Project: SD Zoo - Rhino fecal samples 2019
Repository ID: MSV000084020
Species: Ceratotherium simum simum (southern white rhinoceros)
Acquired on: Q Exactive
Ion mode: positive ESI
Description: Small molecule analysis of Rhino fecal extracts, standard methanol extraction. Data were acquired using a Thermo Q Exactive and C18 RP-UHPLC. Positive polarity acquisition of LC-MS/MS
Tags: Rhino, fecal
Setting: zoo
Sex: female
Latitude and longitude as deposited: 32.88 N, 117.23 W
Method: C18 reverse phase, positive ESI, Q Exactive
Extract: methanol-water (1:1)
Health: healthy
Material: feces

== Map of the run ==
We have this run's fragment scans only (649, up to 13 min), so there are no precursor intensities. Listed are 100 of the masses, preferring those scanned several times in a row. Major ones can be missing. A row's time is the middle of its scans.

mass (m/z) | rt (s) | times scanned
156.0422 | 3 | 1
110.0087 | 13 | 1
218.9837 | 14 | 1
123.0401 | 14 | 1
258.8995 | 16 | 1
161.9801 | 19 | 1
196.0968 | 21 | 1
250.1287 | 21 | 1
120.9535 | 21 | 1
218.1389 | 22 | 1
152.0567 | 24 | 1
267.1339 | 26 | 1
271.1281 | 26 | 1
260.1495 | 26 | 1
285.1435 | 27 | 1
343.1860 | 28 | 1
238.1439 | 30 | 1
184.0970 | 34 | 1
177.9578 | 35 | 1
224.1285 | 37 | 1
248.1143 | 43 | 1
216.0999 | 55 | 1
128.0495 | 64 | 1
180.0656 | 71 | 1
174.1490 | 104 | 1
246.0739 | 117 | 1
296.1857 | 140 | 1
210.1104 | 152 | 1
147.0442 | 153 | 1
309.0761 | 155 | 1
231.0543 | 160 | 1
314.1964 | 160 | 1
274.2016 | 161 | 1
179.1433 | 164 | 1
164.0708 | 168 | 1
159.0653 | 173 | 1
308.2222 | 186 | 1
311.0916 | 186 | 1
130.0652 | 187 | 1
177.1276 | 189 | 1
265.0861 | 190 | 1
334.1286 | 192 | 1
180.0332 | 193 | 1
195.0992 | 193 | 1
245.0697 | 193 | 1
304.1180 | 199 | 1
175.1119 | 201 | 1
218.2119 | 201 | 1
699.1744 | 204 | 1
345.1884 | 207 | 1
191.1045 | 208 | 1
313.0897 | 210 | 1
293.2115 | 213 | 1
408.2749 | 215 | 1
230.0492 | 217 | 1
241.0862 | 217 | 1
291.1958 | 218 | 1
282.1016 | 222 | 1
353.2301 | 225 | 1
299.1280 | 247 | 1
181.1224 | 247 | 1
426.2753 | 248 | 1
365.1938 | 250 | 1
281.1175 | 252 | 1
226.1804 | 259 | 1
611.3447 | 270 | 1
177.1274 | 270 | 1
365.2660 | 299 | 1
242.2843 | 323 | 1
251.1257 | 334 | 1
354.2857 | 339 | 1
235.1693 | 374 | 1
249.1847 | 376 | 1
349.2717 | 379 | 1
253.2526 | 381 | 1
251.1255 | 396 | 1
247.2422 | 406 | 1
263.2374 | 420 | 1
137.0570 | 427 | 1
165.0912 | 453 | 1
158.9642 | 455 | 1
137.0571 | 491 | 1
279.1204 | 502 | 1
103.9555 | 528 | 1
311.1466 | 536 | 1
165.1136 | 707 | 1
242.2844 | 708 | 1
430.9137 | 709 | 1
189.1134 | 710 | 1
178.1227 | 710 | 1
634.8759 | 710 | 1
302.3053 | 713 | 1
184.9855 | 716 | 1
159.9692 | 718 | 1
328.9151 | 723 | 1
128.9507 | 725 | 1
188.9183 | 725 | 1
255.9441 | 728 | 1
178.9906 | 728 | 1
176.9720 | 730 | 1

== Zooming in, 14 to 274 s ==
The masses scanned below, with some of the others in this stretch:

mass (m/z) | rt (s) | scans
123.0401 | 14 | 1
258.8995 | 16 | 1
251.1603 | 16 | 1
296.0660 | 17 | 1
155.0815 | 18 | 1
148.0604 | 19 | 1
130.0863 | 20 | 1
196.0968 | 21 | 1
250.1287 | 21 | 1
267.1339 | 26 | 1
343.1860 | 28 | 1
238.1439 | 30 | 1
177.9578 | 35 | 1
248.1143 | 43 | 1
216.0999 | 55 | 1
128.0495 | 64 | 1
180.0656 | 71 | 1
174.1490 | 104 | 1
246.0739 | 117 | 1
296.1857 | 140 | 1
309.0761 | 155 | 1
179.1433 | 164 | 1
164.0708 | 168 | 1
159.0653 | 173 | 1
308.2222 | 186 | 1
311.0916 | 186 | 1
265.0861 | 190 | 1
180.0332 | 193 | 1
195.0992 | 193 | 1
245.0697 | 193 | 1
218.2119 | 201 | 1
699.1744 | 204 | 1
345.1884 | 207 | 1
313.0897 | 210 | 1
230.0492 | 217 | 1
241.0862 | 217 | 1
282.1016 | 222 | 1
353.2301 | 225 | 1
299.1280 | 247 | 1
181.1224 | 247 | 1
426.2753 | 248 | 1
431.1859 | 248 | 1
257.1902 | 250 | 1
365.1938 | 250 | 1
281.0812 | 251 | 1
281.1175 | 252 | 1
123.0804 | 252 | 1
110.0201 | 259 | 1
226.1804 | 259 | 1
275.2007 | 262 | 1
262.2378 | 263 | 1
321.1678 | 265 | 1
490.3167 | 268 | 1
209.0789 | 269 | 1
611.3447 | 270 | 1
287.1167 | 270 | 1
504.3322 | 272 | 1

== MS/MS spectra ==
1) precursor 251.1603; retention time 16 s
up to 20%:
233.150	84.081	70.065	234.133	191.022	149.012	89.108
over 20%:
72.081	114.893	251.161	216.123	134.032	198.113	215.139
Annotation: C10H23N2O5+; most likely C10H22N2O5 as [M+H]+. No structure assigned. Estimated probability 0.96.
Structure candidates for C10H22N2O5 [M+H]+, most likely first: NCCCCNCC(=O)C(O)C(O)C(O)CO (in silico) 0.07; NCCCCNCC1(O)OCC(O)C(O)C1O (in silico) 0.05; none of these 0.88
Assigned peaks: 70.065 C4H8N+; 72.081 C4H10N+; 84.081 C5H10N+; 89.108 C4H13N2+; 198.113 C10H16NO3+; 215.139 C10H19N2O3+; 216.123 C10H18NO4+; 233.150 C10H21N2O4+; 234.133 C10H20NO5+; 251.161 precursor

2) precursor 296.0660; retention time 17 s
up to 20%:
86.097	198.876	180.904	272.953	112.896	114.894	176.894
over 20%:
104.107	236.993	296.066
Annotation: [M+K]+ of C8H20NO6P: Glycero-3-phosphocholine, C[N+](C)(C)CCOP(=O)([O-])OCC(O)CO. Estimated probability 0.91. Class: Glycerophospholipids.
Structure candidates for C8H20NO6P [M+K]+, most likely first: Glycero-3-phosphocholine, C[N+](C)(C)CCOP(=O)([O-])OCC(O)CO 0.91; none of these 0.09
Assigned peaks: 86.097 C5H12N+; 104.107 C5H14NO+ choline; 236.993 C5H11KO6P+; 296.066 precursor

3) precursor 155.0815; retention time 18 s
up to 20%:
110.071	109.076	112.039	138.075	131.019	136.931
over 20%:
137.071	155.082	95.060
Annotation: C7H11N2O2+; most likely C7H10N2O2 as [M+H]+. No structure assigned. Estimated probability 0.99.
Structure candidates for C7H10N2O2 [M+H]+, most likely first: 3-(1-methylimidazol-4-yl)propanoic acid, Cn1cnc(CCC(=O)O)c1 0.10; none of these 0.90
Assigned peaks: 95.060 C5H7N2+; 109.076 C6H9N2+; 112.039 C5H6NO2+; 137.071 C7H9N2O+; 155.082 precursor

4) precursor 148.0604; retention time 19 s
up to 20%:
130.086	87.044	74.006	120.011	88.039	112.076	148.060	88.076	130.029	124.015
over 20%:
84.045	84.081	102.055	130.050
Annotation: Tentative: glutamic acid (C5H9NO4, [M+H]+), NC(CCC(=O)O)C(=O)O, or a close isomer.
Assigned peaks: 84.045 C4H6NO+; 102.055 C4H8NO2+; 130.050 C5H8NO3+; 148.060 precursor

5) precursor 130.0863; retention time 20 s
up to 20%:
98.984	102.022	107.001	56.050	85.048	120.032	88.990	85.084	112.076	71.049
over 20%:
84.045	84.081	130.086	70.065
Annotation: Ion formula C6H12NO2+; adduct and structure open. Estimated probability 1.00. Class: Carboxylic acids and derivatives.
Assigned peaks: 70.065 C4H8N+; 84.045 C4H6NO+; 84.081 C5H10N+; 130.086 precursor

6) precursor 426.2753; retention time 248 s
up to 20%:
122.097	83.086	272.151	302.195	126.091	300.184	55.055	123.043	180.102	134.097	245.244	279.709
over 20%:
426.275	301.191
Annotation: Ion formula probably C25H36N3O3+. Estimated probability 0.69.
Assigned peaks: 55.055 C4H7+; 83.086 C6H11+; 122.097 C8H12N+; 126.091 C7H12NO+; 301.191 C18H25N2O2+; 426.275 precursor

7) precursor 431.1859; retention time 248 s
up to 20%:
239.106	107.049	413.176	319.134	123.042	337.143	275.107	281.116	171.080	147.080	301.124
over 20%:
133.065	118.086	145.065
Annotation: Ion formula C27H27O5+; adduct and structure open. This scan alone may not settle the call. Estimated probability 0.91.
Assigned peaks: 107.049 C7H7O+; 133.065 C9H9O+; 145.065 C10H9O+; 147.080 C10H11O+; 171.080 C12H11O+; 239.106 C16H15O2+; 275.107 C19H15O2+; 301.124 C21H17O2+; 319.134 C21H19O3+; 337.143 C21H21O4+; 413.176 C27H25O4+

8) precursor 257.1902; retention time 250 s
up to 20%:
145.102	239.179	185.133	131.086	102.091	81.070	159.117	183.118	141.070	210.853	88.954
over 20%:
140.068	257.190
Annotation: Ion formula probably C18H25O+.

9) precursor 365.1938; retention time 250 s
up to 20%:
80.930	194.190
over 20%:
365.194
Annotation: Ion formula probably C18H30NaO6+. This scan alone may not settle the call.

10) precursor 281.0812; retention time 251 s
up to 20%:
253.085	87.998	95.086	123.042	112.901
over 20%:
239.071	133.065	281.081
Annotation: Ion formula probably C17H13O4+. Estimated probability 0.74.
Assigned peaks: 133.065 C9H9O+; 239.071 C15H11O3+; 281.081 precursor

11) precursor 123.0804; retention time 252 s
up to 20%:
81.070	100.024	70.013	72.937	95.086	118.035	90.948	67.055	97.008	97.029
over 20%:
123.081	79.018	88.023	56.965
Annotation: C8H11O+; most likely C8H10O as [M+H]+. No structure assigned.

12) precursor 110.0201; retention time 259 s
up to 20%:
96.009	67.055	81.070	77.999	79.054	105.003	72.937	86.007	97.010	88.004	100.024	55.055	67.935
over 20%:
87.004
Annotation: Not annotated.

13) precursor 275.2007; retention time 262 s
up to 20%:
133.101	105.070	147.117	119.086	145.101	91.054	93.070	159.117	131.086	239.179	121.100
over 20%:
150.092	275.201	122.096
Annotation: Ion formula C18H27O2+; adduct and structure open.

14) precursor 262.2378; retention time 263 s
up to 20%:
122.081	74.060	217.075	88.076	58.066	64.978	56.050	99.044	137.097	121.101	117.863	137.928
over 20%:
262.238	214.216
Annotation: [M+H]+ of C14H31NO3; a weak lead is N,N-bis(2-hydroxyethyl)decan-1-amine oxide, CCCCCCCCCC[N+]([O-])(CCO)CCO or something close to it. Estimated probability 0.61.
Assigned peaks: 56.050 C3H6N+; 58.066 C3H8N+; 74.060 C3H8NO+; 88.076 C4H10NO+; 99.044 C5H7O2+; 121.101 C9H13+; 122.081 C4H12NO3+; 137.097 C9H13O+; 214.216 C13H28NO+; 262.238 precursor

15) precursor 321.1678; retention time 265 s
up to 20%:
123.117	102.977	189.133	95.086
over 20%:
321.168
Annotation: Ion formula probably C16H26NaO5+. This scan alone may not settle the call. Estimated probability 0.69.
Structure candidates for C16H26O5 [M+Na]+, most likely first: Artemether, COC1OC2OC3(C)CCC4C(C)CCC(C1C)C24OO3 0.30; none of these 0.70
Assigned peaks: 95.086 C7H11+; 123.117 C9H15+; 321.168 precursor

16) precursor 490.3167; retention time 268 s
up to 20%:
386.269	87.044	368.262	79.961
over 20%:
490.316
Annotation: Ion formula probably C28H44NO6+. This scan alone may not settle the call. Estimated probability 0.86.
Assigned peaks: 87.044 C4H7O2+; 386.269 C24H36NO3+; 490.316 precursor

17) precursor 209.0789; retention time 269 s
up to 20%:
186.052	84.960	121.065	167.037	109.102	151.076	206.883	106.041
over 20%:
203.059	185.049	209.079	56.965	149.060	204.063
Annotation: Small ions: 121.065 C8H9O+, 109.102 C8H13+.

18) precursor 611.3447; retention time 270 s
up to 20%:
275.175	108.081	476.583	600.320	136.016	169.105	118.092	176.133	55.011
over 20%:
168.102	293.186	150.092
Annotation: C33H47N4O7+; most likely C33H46N4O7 as [M+H]+. No structure assigned. Estimated probability 0.79. Class: Tetrapyrroles and derivatives. This scan alone may not settle the call.
Assigned peaks: 108.081 C7H10N+; 150.092 C9H12NO+; 168.102 C9H14NO2+; 275.175 C16H23N2O2+; 293.186 C16H25N2O3+

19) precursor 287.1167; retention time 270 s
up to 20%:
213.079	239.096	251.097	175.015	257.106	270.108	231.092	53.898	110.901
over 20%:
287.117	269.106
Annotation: Likely metal adduct ion. Estimated probability 0.66.

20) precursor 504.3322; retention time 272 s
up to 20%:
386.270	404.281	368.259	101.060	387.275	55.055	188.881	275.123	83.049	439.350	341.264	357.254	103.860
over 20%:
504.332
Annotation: C29H46NO6+; most likely C29H45NO6 as [M+H]+. No structure assigned. Estimated probability 0.75.
Assigned peaks: 55.055 C4H7+; 83.049 C5H7O+; 101.060 C5H9O2+; 368.259 C24H34NO2+; 386.270 C24H36NO3+; 404.281 C24H38NO4+; 504.332 precursor

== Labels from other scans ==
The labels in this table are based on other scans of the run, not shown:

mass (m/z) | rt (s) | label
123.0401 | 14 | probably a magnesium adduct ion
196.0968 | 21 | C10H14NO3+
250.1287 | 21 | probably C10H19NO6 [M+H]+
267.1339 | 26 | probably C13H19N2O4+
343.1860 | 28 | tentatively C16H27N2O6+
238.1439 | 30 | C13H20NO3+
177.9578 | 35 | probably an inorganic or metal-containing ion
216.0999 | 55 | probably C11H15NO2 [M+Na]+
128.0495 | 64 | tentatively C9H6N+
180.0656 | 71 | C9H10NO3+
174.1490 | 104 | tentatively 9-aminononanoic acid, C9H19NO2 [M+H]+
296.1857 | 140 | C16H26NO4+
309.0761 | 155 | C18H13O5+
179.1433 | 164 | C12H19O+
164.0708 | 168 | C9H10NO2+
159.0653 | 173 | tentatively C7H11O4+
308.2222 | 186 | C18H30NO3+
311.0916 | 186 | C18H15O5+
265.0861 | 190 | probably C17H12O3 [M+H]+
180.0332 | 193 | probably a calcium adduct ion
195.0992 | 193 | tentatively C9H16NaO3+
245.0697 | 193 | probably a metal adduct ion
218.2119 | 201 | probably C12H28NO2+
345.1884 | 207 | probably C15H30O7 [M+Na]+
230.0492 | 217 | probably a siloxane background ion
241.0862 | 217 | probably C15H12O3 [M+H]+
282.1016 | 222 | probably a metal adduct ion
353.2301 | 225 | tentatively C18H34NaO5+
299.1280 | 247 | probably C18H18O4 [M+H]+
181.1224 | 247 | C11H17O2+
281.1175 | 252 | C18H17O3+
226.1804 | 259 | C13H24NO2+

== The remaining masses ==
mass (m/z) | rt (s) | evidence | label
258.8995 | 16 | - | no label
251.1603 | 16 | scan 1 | probably C10H22N2O5 [M+H]+
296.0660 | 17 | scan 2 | Glycero-3-phosphocholine, C8H20NO6P [M+K]+
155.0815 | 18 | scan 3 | probably C7H10N2O2 [M+H]+
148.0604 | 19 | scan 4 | tentatively glutamic acid or an isomer, C5H9NO4 [M+H]+
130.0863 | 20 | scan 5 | C6H12NO2+
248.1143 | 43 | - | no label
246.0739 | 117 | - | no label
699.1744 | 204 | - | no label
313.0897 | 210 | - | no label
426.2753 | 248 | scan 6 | tentatively C25H36N3O3+
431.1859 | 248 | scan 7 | probably C27H27O5+
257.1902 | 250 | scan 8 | tentatively C18H25O+
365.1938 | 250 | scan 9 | tentatively C18H30NaO6+
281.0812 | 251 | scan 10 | tentatively C17H13O4+
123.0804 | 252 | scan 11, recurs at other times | probably C8H10O [M+H]+ (perhaps background, or a peak's tail)
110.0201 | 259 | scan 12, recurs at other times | no label (perhaps background, or a peak's tail)
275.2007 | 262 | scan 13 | probably C18H27O2+
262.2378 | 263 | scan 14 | tentatively N,N-bis(2-hydroxyethyl)decan-1-amine oxide or an isomer, C14H31NO3 [M+H]+, usually a lab contaminant
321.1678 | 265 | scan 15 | tentatively C16H26NaO5+
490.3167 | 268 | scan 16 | tentatively C28H44NO6+
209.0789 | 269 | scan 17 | no label
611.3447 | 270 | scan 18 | probably C33H46N4O7 [M+H]+
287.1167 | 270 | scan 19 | probably a metal adduct ion
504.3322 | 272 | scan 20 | probably C29H45NO6 [M+H]+